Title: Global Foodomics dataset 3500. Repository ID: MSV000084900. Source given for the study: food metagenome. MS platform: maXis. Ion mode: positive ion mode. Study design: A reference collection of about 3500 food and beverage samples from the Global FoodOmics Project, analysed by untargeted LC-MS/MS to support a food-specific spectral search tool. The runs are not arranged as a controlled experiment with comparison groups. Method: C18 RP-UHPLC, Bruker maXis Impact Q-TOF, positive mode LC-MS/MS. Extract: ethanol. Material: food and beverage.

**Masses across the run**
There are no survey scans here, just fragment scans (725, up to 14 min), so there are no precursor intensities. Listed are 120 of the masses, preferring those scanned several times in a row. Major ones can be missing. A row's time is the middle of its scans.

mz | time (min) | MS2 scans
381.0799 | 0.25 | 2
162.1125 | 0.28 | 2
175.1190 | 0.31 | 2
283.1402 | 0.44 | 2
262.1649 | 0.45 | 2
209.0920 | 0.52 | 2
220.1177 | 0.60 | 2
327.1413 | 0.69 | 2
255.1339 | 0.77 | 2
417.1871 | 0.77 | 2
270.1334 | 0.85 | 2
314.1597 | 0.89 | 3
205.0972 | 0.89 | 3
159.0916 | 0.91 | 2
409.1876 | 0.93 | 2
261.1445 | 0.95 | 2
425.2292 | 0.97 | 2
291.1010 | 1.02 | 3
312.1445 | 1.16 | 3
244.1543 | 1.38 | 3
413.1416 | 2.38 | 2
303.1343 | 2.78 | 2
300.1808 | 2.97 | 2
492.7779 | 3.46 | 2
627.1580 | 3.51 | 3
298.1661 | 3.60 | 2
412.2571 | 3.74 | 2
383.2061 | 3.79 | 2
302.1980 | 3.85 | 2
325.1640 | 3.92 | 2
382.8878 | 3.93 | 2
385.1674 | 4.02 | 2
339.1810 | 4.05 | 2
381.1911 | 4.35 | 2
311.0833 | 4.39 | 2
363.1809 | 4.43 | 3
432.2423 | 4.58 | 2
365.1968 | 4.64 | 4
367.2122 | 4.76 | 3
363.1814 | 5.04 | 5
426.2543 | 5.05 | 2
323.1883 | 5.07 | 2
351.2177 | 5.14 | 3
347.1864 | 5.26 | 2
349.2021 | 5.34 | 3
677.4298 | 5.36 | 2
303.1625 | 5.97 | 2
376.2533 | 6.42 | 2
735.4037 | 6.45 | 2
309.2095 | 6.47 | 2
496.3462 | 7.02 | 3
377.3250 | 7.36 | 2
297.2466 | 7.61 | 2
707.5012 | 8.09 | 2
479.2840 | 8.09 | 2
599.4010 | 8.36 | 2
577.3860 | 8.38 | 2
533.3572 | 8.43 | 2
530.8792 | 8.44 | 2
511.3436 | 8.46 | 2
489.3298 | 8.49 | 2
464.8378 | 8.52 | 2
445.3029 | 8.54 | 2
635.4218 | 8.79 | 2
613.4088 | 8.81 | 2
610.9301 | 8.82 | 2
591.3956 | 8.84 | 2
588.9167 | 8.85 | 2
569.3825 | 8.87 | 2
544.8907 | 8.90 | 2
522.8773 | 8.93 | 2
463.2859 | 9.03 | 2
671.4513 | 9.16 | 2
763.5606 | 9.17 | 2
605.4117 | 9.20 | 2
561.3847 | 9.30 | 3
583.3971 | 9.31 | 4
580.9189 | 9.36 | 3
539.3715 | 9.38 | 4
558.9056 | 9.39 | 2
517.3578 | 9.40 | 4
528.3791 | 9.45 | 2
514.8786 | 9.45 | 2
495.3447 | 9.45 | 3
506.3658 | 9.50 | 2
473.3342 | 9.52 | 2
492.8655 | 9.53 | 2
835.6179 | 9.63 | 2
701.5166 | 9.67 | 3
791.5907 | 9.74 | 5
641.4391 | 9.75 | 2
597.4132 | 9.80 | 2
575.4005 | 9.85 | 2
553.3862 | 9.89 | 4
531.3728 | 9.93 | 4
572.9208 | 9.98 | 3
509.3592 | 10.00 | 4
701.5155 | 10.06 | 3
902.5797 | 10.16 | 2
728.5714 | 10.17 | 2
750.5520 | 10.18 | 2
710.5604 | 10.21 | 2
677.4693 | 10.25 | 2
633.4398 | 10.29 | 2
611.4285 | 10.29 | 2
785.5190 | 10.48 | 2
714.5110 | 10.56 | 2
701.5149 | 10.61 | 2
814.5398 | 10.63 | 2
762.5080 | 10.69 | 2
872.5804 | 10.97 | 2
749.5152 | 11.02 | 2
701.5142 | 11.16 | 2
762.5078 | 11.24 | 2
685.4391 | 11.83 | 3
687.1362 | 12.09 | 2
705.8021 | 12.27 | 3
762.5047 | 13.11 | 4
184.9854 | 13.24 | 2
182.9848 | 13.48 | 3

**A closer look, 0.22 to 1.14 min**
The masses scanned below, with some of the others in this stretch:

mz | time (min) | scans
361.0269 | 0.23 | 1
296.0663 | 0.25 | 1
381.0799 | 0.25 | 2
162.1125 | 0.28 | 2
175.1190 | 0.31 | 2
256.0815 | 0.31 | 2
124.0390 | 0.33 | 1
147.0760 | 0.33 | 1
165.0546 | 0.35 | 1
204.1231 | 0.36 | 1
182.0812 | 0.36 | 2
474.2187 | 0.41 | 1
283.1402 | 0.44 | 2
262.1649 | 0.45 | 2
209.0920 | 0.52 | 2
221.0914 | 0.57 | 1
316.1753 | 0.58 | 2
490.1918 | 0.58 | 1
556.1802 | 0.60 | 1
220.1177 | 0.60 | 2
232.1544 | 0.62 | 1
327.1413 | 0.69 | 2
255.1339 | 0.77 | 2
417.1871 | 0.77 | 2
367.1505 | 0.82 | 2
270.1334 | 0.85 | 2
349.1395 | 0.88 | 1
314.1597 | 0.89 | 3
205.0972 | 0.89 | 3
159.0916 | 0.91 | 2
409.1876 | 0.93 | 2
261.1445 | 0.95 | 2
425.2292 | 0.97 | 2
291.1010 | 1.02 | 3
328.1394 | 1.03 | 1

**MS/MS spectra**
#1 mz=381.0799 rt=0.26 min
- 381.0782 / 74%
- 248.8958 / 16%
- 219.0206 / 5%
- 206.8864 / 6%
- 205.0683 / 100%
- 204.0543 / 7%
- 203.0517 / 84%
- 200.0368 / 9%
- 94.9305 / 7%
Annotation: Best ion formula, uncertain: C15H18NaO10+.

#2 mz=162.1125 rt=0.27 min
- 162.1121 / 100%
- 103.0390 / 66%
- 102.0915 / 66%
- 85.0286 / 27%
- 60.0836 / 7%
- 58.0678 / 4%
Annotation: Ion formula C7H16NO3+; adduct and structure open. Estimated probability 1.00.
Assigned peaks:
  85.0286: C4H5O2+
  102.0915: C5H12NO+ loss of C2H4O2
  103.0390: C4H7O3+ loss of C3H9N
  162.1121: C7H16NO3+ precursor

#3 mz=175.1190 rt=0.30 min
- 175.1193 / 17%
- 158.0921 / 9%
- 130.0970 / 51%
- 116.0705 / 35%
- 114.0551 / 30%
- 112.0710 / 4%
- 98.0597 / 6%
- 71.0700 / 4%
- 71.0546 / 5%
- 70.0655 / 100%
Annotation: [M+H]+ of C6H14N4O2, probably Arginine, NC(N)=NCCCC(N)C(=O)O. Estimated probability 0.83. Class: Carboxylic acids and derivatives.
Assigned peaks:
  70.0655: C4H8N+
  98.0597: C5H8NO+ loss of CH7N3O
  114.0551: C5H8NO2+ loss of CH7N3
  116.0705: C5H10NO2+ (*CCCC(N)C(=O)O)
  130.0970: C5H12N3O+ loss of CH3NO
  158.0921: C6H12N3O2+ loss of NH3
  175.1193: C6H15N4O2+ precursor
Structure candidates for C6H14N4O2 [M+H]+, most likely first:
  Arginine, NC(N)=NCCCC(N)C(=O)O, p=0.83
  not listed, p=0.17

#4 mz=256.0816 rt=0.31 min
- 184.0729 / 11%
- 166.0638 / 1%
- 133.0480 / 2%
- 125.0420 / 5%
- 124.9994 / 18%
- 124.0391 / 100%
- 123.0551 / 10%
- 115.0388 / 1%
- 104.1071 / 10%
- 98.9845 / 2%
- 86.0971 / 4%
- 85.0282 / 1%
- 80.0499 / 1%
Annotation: [M+H]+ of C11H13NO6, probably ribosylnicotinic acid, O=C([O-])c1ccc[n+](C2OC(CO)C(O)C2O)c1. Estimated probability 0.71.
Assigned peaks:
  124.0391: C6H6NO2+ (*[n+]1cccc(C(=O)[O-])c1)
Structure candidates for C11H13NO6 [M+H]+, most likely first:
  ribosylnicotinic acid, O=C([O-])c1ccc[n+](C2OC(CO)C(O)C2O)c1, p=0.71
  O=C([O-])c1ccc[n+](C2OCC(O)C(O)C2O)c1, p=0.05
  not listed, p=0.24

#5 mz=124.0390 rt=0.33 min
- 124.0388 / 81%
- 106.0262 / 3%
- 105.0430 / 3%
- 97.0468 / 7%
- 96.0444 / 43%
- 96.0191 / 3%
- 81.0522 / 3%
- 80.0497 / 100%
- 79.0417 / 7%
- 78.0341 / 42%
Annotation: Ion formula C6H6NO2+; adduct and structure open. Estimated probability 1.00. Class: Pyridines and derivatives.
Assigned peaks:
  78.0341: C5H4N+ loss of CH2O2
  80.0497: C5H6N+ loss of CO2
  96.0444: C5H6NO+ loss of CO
  124.0388: C6H6NO2+ precursor

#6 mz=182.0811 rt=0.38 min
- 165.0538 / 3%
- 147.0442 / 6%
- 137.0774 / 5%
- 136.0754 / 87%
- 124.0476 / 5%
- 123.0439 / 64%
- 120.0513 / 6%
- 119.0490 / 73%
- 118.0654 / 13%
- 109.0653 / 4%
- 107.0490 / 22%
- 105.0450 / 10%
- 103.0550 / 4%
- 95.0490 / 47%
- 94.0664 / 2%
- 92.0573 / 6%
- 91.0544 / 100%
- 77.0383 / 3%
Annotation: Neutral formula C9H11NO3 ([M+H]+); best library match Tyrosine, SMILES Oc1ccc(CC(N)C(=O)O)cc1. No standard was run, so an isomer is possible. Belongs to Organic acids and derivatives > Carboxylic acids and derivatives.
Assigned peaks:
  77.0383: C6H5+ phenyl
  91.0544: C7H7+ benzyl/tropylium
  95.0490: C6H7O+ (*c1ccc(O)cc1)
  103.0550: C8H7+ loss of CH5NO3
  107.0490: C7H7O+ hydroxybenzyl
  109.0653: C7H9O+ (*Cc1ccc(O)cc1)
  118.0654: C8H8N+ loss of CH2O2 + H2O
  119.0490: C8H7O+ loss of CH5NO2
  123.0439: C7H7O2+ loss of C2H5NO
  136.0754: C8H10NO+ tyrosine immonium
  147.0442: C9H7O2+ loss of H2O + NH3
  165.0538: C9H9O3+ loss of NH3

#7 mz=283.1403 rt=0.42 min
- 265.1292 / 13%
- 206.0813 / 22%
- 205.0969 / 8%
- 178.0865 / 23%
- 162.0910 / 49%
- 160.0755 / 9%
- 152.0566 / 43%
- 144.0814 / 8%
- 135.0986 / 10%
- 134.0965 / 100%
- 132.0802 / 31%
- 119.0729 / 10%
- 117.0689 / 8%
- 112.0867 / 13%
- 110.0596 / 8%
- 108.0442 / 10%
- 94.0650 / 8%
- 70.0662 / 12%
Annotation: Likely formula C12H18N4O4 ([M+H]+, ion C12H19N4O4+). Estimated probability 0.92. Class: Carboxylic acids and derivatives.
Assigned peaks:
  94.0650: C6H8N+
  108.0442: C6H6NO+
  110.0596: C6H8NO+
  112.0867: C5H10N3+
  117.0689: C9H9+
  119.0729: C8H9N+•
  132.0802: C9H10N+
  134.0965: C9H12N+
  144.0814: C10H10N+
  160.0755: C10H10NO+
  162.0910: C10H12NO+
  178.0865: C10H12NO2+
  205.0969: C11H13N2O2+ loss of CH6N2O2
  206.0813: C11H12NO3+ loss of CH7N3O
  265.1292: C12H17N4O3+ loss of H2O

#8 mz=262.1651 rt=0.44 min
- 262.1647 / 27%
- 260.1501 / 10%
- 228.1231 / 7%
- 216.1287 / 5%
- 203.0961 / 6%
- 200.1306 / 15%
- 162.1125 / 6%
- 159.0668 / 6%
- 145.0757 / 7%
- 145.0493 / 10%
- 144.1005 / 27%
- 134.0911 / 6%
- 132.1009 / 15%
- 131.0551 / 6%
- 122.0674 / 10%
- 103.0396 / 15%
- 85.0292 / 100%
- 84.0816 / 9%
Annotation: [M+H]+ of CAR 5:0;O, C12H23NO5 (rule-based lipid annotation).
Assigned peaks:
  84.0816: C5H10N+
  85.0292: C4H5O2+
  103.0396: C4H7O3+
  145.0493: C6H9O4+
  162.1125: C7H16NO3+
  228.1231: C11H18NO4+
  262.1647: C12H24NO5+ precursor

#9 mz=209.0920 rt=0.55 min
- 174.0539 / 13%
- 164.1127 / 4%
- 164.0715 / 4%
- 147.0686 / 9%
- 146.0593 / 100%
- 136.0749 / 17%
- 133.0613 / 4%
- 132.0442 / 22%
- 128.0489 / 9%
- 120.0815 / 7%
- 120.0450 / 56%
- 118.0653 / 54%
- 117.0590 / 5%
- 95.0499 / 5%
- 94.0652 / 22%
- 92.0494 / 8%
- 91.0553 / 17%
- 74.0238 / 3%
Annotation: Neutral formula C10H12N2O3 ([M+H]+); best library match Kynurenine, SMILES c1(N)ccccc1C(=O)CC(N)C(=O)O. Belongs to Organic oxygen compounds > Organooxygen compounds.
Assigned peaks:
  74.0238: C2H4NO2+
  94.0652: C6H8N+ (*c1ccccc1N)
  118.0653: C8H8N+ loss of C2H5NO3
  120.0450: C7H6NO+ (*C(=O)c1ccccc1N)
  132.0442: C8H6NO+ loss of C2H7NO2
  136.0749: C8H10NO+ (*CC(=O)c1ccccc1N)
  146.0593: C9H8NO+ loss of CH5NO2
  174.0539: C10H8NO2+ loss of H2O + NH3

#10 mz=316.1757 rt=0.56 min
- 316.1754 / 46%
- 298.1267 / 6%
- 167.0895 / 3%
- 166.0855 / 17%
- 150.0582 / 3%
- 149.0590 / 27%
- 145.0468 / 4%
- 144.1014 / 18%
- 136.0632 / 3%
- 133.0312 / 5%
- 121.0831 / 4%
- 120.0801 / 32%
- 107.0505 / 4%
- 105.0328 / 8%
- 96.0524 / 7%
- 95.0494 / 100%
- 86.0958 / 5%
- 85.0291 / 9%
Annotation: Best ion formula, uncertain: C15H26NO6+. The call may need more than this one scan. Estimated probability 0.76.
Assigned peaks:
  85.0291: C4H5O2+
  86.0958: C5H12N+
  95.0494: C6H7O+
  105.0328: C7H5O+
  120.0801: C8H10N+
  144.1014: C7H14NO2+
  149.0590: C9H9O2+
  166.0855: C9H12NO2+
  316.1754: C15H26NO6+ precursor

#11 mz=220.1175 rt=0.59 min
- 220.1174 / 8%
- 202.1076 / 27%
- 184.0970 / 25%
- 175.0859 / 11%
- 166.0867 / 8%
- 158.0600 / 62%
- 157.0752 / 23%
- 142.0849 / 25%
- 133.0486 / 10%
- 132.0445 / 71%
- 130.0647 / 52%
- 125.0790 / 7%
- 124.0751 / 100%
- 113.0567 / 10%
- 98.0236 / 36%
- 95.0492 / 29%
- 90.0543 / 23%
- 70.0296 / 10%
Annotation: [M+H]+ of C9H17NO5, probably pantothenic acid, CC(C)(CO)C(O)C(=O)NCCC(=O)O. Estimated probability 0.81. Class: Organooxygen compounds.
Assigned peaks:
  70.0296: C3H4NO+
  90.0543: C3H8NO2+
  95.0492: C6H7O+
  98.0236: C4H4NO2+
  124.0751: C7H10NO+
  130.0647: C9H8N+
  132.0445: C8H6NO+
  166.0867: C9H12NO2+ loss of 3 H2O
  184.0970: C9H14NO3+ loss of 2 H2O
  202.1076: C9H16NO4+ loss of H2O
  220.1174: C9H18NO5+ precursor
Structure candidates for C9H17NO5 [M+H]+, most likely first:
  pantothenic acid, CC(C)(CO)C(O)C(=O)NCCC(=O)O, p=0.81
  3-[(3,5-dihydroxy-3-methylpentanoyl)amino]propanoic acid, CC(O)(CCO)CC(=O)NCCC(=O)O, p=0.03
  not listed, p=0.16

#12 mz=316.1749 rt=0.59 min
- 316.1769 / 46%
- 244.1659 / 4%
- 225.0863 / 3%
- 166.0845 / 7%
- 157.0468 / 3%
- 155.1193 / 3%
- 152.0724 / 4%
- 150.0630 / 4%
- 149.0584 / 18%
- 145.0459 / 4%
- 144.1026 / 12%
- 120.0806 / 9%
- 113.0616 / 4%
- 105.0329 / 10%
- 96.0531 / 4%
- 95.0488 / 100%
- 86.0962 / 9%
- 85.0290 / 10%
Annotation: Best ion formula, uncertain: C15H26NO6+. The call may need more than this one scan. Estimated probability 0.57.
Assigned peaks:
  85.0290: C4H5O2+
  86.0962: C5H12N+
  95.0488: C6H7O+
  105.0329: C7H5O+
  120.0806: C8H10N+
  144.1026: C7H14NO2+
  316.1769: C15H26NO6+ precursor

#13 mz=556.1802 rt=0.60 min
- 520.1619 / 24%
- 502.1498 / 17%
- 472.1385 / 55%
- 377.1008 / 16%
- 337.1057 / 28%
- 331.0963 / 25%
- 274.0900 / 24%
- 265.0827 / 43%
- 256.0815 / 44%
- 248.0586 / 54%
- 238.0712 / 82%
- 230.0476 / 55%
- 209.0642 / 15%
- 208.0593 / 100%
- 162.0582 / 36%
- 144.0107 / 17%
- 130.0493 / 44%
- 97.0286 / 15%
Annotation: Likely formula C20H33N3O13S ([M+H]+, ion C20H34N3O13S+). Estimated probability 0.94. Class: Carboxylic acids and derivatives.
Assigned peaks:
  97.0286: C5H5O2+
  130.0493: C5H8NO3+
  144.0107: C5H6NO2S+
  162.0582: C6H12NO2S+
  230.0476: C9H12NO4S+
  238.0712: C11H12NO5+
  248.0586: C9H14NO5S+
  256.0815: C11H14NO6+
  265.0827: C12H13N2O5+
  274.0900: C15H16NO2S+
  331.0963: C13H19N2O6S+
  337.1057: C12H21N2O7S+
  377.1008: C14H21N2O8S+
  472.1385: C19H26N3O9S+
  502.1498: C20H28N3O10S+ loss of 3 H2O

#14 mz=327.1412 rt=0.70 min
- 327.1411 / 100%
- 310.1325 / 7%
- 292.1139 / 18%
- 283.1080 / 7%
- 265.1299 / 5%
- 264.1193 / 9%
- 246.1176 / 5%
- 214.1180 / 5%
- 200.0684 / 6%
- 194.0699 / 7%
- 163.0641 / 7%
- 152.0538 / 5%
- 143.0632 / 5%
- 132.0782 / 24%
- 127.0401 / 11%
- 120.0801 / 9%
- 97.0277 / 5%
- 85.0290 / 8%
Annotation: By mass alone: 120.0801 C8H10N+, 85.0290 C4H5O2+. Commonly read as 120.0801 (phenylalanine immonium), though other structures fit.

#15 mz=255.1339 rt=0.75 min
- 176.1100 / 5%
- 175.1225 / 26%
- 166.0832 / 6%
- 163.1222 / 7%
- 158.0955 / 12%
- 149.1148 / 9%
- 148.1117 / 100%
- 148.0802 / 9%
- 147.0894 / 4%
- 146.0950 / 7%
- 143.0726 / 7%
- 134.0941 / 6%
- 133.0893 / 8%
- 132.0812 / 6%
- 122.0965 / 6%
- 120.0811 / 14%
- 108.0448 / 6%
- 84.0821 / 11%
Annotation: Likely formula C12H18N2O4 ([M+H]+, ion C12H19N2O4+). Estimated probability 0.89.
Assigned peaks:
  108.0448: C6H6NO+
  120.0811: C8H10N+
  122.0965: C8H12N+
  132.0812: C9H10N+
  148.1117: C10H14N+
  158.0955: C11H12N+
  163.1222: C10H15N2+ loss of C2H4O4
  175.1225: C11H15N2+ loss of CH4O4

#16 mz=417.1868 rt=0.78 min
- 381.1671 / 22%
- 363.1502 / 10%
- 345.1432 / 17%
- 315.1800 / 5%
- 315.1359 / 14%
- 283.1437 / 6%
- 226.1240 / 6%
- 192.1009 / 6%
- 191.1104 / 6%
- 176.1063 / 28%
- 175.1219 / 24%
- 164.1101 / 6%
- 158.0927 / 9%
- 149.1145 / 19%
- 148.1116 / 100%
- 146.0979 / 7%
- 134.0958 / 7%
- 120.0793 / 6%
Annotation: Best ion formula, uncertain: C18H29N2O9+. This ion alone may not settle the call. Estimated probability 0.50.
Assigned peaks:
  134.0958: C9H12N+
  148.1116: C10H14N+
  176.1063: C11H14NO+
  192.1009: C11H14NO2+
  283.1437: C17H19N2O2+
  315.1800: C16H27O6+
  345.1432: C18H21N2O5+
  381.1671: C18H25N2O7+ loss of 2 H2O

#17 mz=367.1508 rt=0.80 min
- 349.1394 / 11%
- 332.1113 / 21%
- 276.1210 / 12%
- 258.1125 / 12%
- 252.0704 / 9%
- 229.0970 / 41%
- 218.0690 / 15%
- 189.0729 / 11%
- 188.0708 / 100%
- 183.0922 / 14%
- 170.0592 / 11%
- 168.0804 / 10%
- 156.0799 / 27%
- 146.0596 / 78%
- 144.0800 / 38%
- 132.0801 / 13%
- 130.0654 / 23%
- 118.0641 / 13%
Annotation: C17H22N2O7, [M+H]+: 1-beta-D-Glucopyranosyl-L-tryptophan or an isomer (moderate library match). C1(n2cc(CC(N)C(=O)O)c3ccccc32)OC(CO)C(O)C(O)C1O. Belongs to Nucleosides, nucleotides, and analogues / Nucleoside and nucleotide analogues.
Assigned peaks:
  118.0641: C8H8N+
  130.0654: C9H8N+
  132.0801: C9H10N+
  144.0800: C10H10N+
  146.0596: C9H8NO+
  156.0799: C11H10N+
  168.0804: C12H10N+
  170.0592: C11H8NO+
  183.0922: C12H11N2+
  188.0708: C11H10NO2+
  218.0690: C11H10N2O3+•
  229.0970: C13H13N2O2+
  258.1125: C15H16NO3+
  332.1113: C17H18NO6+ loss of H2O + NH3

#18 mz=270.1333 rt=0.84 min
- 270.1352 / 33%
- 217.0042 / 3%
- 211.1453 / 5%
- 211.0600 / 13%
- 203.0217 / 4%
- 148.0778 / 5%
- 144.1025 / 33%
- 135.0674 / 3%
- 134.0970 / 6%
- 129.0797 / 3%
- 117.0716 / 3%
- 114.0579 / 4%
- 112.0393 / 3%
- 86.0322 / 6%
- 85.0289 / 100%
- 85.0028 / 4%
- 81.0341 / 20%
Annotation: Best ion formula, uncertain: C13H20NO5+. Estimated probability 0.67.
Assigned peaks:
  81.0341: C5H5O+
  85.0289: C4H5O2+
  134.0970: C9H12N+
  144.1025: C7H14NO2+
  211.0600: C10H11O5+ loss of C3H9N
  270.1352: C13H20NO5+ precursor
Structure candidates for C13H19NO5 [M+H]+, most likely first:
  C[N+](C)(C)CC(CC(=O)[O-])OC(=O)Cc1ccco1 (in silico), p=0.14
  not listed, p=0.86

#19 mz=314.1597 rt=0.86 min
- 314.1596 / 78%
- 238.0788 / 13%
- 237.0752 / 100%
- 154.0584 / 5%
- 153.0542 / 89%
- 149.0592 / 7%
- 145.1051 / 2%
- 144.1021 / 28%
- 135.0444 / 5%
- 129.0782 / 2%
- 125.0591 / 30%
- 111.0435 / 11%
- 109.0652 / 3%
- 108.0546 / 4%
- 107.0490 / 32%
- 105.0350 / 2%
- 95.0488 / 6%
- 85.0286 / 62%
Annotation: Likely formula C15H23NO6 ([M+H]+, ion C15H24NO6+). Estimated probability 0.85. Class: Fatty Acyls.
Assigned peaks:
  85.0286: C4H5O2+
  95.0488: C6H7O+
  107.0490: C7H7O+
  111.0435: C6H7O2+
  125.0591: C7H9O2+
  135.0444: C8H7O2+
  144.1021: C7H14NO2+
  149.0592: C9H9O2+
  153.0542: C8H9O3+
  237.0752: C12H13O5+
  314.1596: C15H24NO6+ precursor

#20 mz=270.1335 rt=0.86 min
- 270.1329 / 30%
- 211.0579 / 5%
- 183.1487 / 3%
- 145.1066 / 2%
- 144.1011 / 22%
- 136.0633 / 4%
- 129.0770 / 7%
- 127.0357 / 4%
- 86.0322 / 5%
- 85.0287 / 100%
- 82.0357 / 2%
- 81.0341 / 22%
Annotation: Best ion formula, uncertain: C13H20NO5+. Estimated probability 0.67.
Assigned peaks:
  81.0341: C5H5O+
  85.0287: C4H5O2+
  144.1011: C7H14NO2+
  270.1329: C13H20NO5+ precursor
Structure candidates for C13H19NO5 [M+H]+, most likely first:
  C[N+](C)(C)CC(CC(=O)[O-])OC(=O)Cc1ccco1 (in silico), p=0.14
  not listed, p=0.86

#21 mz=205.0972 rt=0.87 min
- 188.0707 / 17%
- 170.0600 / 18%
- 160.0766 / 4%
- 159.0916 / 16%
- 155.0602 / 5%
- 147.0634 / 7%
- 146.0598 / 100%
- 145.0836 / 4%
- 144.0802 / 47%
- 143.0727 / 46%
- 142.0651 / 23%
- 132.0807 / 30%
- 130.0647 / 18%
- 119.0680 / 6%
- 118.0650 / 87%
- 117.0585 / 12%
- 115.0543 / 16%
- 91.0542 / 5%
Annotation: Level 2: Tryptophan | C11H12N2O2 | [M+H]+ | NC(Cc1c[nH]c2ccccc12)C(=O)O. (Indoles and derivatives).
Assigned peaks:
  91.0542: C7H7+
  115.0543: C9H7+ loss of C2H6N2O2
  118.0650: C8H8N+ (*c1c[nH]c2ccccc12)
  130.0647: C9H8N+ indolylmethyl (quinolinium)
  132.0807: C9H10N+ (*Cc1c[nH]c2ccccc12)
  142.0651: C10H8N+ loss of CH5NO2
  143.0727: C10H9N+•
  144.0802: C10H10N+ loss of CH3NO2
  146.0598: C9H8NO+ loss of C2H5NO
  159.0916: C10H11N2+ tryptophan immonium
  170.0600: C11H8NO+ loss of H2O + NH3
  188.0707: C11H10NO2+ loss of NH3

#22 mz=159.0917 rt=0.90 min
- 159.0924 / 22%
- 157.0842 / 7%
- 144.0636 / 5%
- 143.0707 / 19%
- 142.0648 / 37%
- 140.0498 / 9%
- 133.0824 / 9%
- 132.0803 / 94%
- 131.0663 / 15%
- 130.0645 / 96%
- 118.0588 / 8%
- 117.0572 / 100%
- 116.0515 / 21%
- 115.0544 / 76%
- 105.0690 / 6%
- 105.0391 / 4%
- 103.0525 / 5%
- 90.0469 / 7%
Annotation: Likely formula C10H10N2 ([M+H]+, ion C10H11N2+). Estimated probability 0.94. Class: Indoles and derivatives.
Assigned peaks:
  105.0690: C8H9+ loss of C2H2N2
  115.0544: C9H7+ loss of CH4N2
  117.0572: C8H7N+•
  130.0645: C9H8N+ loss of CH3N
  132.0803: C9H10N+ loss of HCN
  142.0648: C10H8N+ loss of NH3
  159.0924: C10H11N2+ precursor
Structure candidates for C10H10N2 [M+H]+, most likely first:
  1,2,3,4-tetrahydropyrrolo[2,3-b]indole, c1ccc2c3c([nH]c2c1)NCC3, p=0.39
  3-(aziridin-2-yl)-1H-indole, c1ccc2c(C3CN3)c[nH]c2c1, p=0.10
  2-(1H-indol-3-yl)ethanimine, N=CCc1c[nH]c2ccccc12, p=0.06
  not listed, p=0.45

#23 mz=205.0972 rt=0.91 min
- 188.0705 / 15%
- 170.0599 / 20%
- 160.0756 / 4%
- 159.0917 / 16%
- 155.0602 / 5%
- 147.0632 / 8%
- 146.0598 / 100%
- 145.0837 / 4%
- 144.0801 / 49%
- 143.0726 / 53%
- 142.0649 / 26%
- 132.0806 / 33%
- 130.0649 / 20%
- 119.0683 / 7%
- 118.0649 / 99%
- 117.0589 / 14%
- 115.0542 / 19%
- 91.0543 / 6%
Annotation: [M+H]+, C11H12N2O2, NC(Cc1c[nH]c2ccccc12)C(=O)O, Tryptophan [level 2]. Compound class: Organoheterocyclic compounds > Indoles and derivatives.
Assigned peaks:
  91.0543: C7H7+
  115.0542: C9H7+ loss of C2H6N2O2
  118.0649: C8H8N+ (*c1c[nH]c2ccccc12)
  130.0649: C9H8N+ indolylmethyl (quinolinium)
  132.0806: C9H10N+ (*Cc1c[nH]c2ccccc12)
  142.0649: C10H8N+ loss of CH5NO2
  143.0726: C10H9N+•
  144.0801: C10H10N+ loss of CH3NO2
  146.0598: C9H8NO+ loss of C2H5NO
  159.0917: C10H11N2+ tryptophan immonium
  170.0599: C11H8NO+ loss of H2O + NH3
  188.0705: C11H10NO2+ loss of NH3

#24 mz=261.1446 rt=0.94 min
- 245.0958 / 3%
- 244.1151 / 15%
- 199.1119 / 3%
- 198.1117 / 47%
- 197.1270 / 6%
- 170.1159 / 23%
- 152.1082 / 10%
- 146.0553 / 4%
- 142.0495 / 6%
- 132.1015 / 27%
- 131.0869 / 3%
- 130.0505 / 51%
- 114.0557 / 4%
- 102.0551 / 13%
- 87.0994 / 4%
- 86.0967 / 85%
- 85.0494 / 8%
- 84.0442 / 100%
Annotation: Putatively gamma-Glutamylleucine (C11H20N2O5, [M+H]+): CC(C)CC(NC(=O)CCC(N)C(=O)O)C(=O)O No standard was run, so an isomer is possible. (Organic acids and derivatives > Carboxylic acids and derivatives).
Assigned peaks:
  84.0442: C4H6NO+
  86.0967: C5H12N+
  130.0505: C5H8NO3+
  132.1015: C6H14NO2+
  142.0495: C6H8NO3+
  198.1117: C10H16NO3+ loss of CH5NO2

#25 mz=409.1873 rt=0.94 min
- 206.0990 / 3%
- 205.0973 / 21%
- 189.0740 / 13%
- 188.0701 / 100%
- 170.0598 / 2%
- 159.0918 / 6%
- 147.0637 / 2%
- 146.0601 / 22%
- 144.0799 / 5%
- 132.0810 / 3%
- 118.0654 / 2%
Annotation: Comes out with scan 21, and together they fit one molecule, C11H12N2O2, as [M+H]+ there and [2M+H]+ here. That would make the ion C22H25N4O4+.
Assigned peaks:
  144.0799: C10H10N+
  146.0601: C9H8NO+
  159.0918: C10H11N2+
  188.0701: C11H10NO2+
  205.0973: C11H13N2O2+

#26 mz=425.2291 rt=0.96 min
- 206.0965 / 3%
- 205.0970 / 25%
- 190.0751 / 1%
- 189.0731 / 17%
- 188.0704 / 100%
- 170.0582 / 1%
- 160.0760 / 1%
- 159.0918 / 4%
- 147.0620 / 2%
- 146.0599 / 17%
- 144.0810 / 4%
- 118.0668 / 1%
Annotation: Not annotated.

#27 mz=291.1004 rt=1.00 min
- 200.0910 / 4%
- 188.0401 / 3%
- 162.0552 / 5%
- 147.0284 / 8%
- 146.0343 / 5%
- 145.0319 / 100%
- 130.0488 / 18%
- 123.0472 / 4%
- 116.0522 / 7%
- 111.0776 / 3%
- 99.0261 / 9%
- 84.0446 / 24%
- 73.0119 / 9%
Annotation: [M+H]+ of C11H18N2O5S; best candidate, uncertain: CC=CSCC(NC(=O)CCC(N)C(=O)O)C(=O)O. Estimated probability 0.64. Class: Carboxylic acids and derivatives.
Assigned peaks:
  84.0446: C4H6NO+
  99.0261: C5H7S+
  116.0522: C5H10NS+
  145.0319: C6H9O2S+
  147.0284: C5H7O5+
  162.0552: C9H8NO2+
Structure candidates for C11H18N2O5S [M+H]+, most likely first:
  CC=CSCC(NC(=O)CCC(N)C(=O)O)C(=O)O, p=0.64
  not listed, p=0.36

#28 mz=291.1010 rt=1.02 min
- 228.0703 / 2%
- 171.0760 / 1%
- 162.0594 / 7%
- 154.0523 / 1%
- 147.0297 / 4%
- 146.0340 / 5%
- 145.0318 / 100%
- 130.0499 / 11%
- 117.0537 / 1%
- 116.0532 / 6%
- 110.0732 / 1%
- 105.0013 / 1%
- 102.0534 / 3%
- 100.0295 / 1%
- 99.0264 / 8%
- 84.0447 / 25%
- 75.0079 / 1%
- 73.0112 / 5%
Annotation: [M+H]+ of C11H18N2O5S; best candidate, uncertain: CC=CSCC(NC(=O)CCC(N)C(=O)O)C(=O)O. Estimated probability 0.64. Class: Carboxylic acids and derivatives.
Assigned peaks:
  73.0112: C3H5S+
  84.0447: C4H6NO+
  99.0264: C5H7S+
  116.0532: C5H10NS+
  130.0499: C5H8NO3+
  145.0318: C6H9O2S+
Structure candidates for C11H18N2O5S [M+H]+, most likely first:
  CC=CSCC(NC(=O)CCC(N)C(=O)O)C(=O)O, p=0.64
  not listed, p=0.36

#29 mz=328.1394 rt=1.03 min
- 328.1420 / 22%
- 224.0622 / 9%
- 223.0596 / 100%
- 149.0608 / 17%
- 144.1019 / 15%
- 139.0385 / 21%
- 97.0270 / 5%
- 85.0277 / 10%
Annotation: Ranked ion formulas (unconfirmed): C15H22NO7+, score 0.73. If C15H22NO7+: peaks explained: 223.0596 C11H11O5+, 139.0385 C7H7O3+, 85.0277 C4H5O2+.

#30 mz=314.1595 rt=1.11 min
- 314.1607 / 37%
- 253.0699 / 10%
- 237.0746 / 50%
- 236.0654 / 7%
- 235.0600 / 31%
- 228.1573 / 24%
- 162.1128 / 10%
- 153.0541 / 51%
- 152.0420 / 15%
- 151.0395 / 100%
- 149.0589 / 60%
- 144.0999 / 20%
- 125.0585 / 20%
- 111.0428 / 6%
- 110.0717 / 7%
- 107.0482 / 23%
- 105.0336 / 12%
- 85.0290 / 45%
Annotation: Best ion formula, uncertain: C15H24NO6+. Estimated probability 0.80.
Assigned peaks:
  85.0290: C4H5O2+
  105.0336: C7H5O+
  107.0482: C7H7O+
  149.0589: C9H9O2+
  151.0395: C8H7O3+
  153.0541: C8H9O3+
  162.1128: C7H16NO3+
  237.0746: C12H13O5+
  314.1607: C15H24NO6+ precursor

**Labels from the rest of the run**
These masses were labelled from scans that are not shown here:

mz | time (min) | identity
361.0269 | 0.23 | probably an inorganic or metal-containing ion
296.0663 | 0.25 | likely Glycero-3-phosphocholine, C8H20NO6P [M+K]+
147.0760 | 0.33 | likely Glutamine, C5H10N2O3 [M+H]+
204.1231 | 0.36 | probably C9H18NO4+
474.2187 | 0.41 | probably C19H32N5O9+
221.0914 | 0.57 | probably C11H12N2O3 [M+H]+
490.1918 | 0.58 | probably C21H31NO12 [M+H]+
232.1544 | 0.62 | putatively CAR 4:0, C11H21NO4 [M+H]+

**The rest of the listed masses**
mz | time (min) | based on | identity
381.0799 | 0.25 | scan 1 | tentatively C15H18NaO10+
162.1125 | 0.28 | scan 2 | C7H16NO3+
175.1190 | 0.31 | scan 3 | likely Arginine, C6H14N4O2 [M+H]+
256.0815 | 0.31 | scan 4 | likely ribosylnicotinic acid, C11H13NO6 [M+H]+
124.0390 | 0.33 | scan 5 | C6H6NO2+
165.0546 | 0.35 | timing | probably [M+H-NH3]+ of the molecule that gives 182.0812 (putatively Tyrosine)
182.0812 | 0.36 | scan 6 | putatively Tyrosine, C9H11NO3 [M+H]+
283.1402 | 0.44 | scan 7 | probably C12H18N4O4 [M+H]+
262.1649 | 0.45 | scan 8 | CAR 5:0;O, C12H23NO5 [M+H]+
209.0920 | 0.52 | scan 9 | putatively Kynurenine, C10H12N2O3 [M+H]+
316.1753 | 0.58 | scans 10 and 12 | tentatively C15H26NO6+
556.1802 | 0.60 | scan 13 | probably C20H33N3O13S [M+H]+
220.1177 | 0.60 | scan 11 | likely pantothenic acid, C9H17NO5 [M+H]+
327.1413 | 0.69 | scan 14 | unassigned
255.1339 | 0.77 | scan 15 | probably C12H18N2O4 [M+H]+
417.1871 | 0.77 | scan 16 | tentatively C18H29N2O9+
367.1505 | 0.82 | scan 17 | tentatively 1-beta-D-Glucopyranosyl-L-tryptophan or an isomer, C17H22N2O7 [M+H]+
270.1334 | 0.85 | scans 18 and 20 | tentatively C13H20NO5+
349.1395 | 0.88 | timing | probably [M+H-H2O]+ of the molecule that gives 367.1505 (tentatively 1-beta-D-Glucopyranosyl-L-tryptophan or an isomer)
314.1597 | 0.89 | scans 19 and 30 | probably C15H23NO6 [M+H]+
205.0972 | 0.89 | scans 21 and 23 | putatively Tryptophan, C11H12N2O2 [M+H]+
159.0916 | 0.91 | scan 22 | probably C10H10N2 [M+H]+
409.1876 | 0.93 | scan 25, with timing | probably [2M+H]+ of the molecule that gives 205.0972 (putatively Tryptophan)
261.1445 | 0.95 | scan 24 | putatively gamma-Glutamylleucine or an isomer, C11H20N2O5 [M+H]+
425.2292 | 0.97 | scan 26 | unassigned
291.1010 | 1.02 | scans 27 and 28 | tentatively CC=CSCC(NC(=O)CCC(N)C(=O)O)C(=O)O, C11H18N2O5S [M+H]+
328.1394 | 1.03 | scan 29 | unassigned

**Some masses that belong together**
- At 0.36 min, 2 masses probably come from one molecule, putatively Tyrosine (C9H11NO3): 182.0812 [M+H]+ and 165.0546 [M+H-NH3]+.
- At 0.82 min, 2 masses probably come from one molecule, tentatively 1-beta-D-Glucopyranosyl-L-tryptophan or an isomer (C17H22N2O7): 367.1505 [M+H]+ and 349.1395 [M+H-H2O]+.
- At 0.89 min, 2 masses probably come from one molecule, putatively Tryptophan (C11H12N2O2): 205.0972 [M+H]+ and 409.1876 [2M+H]+.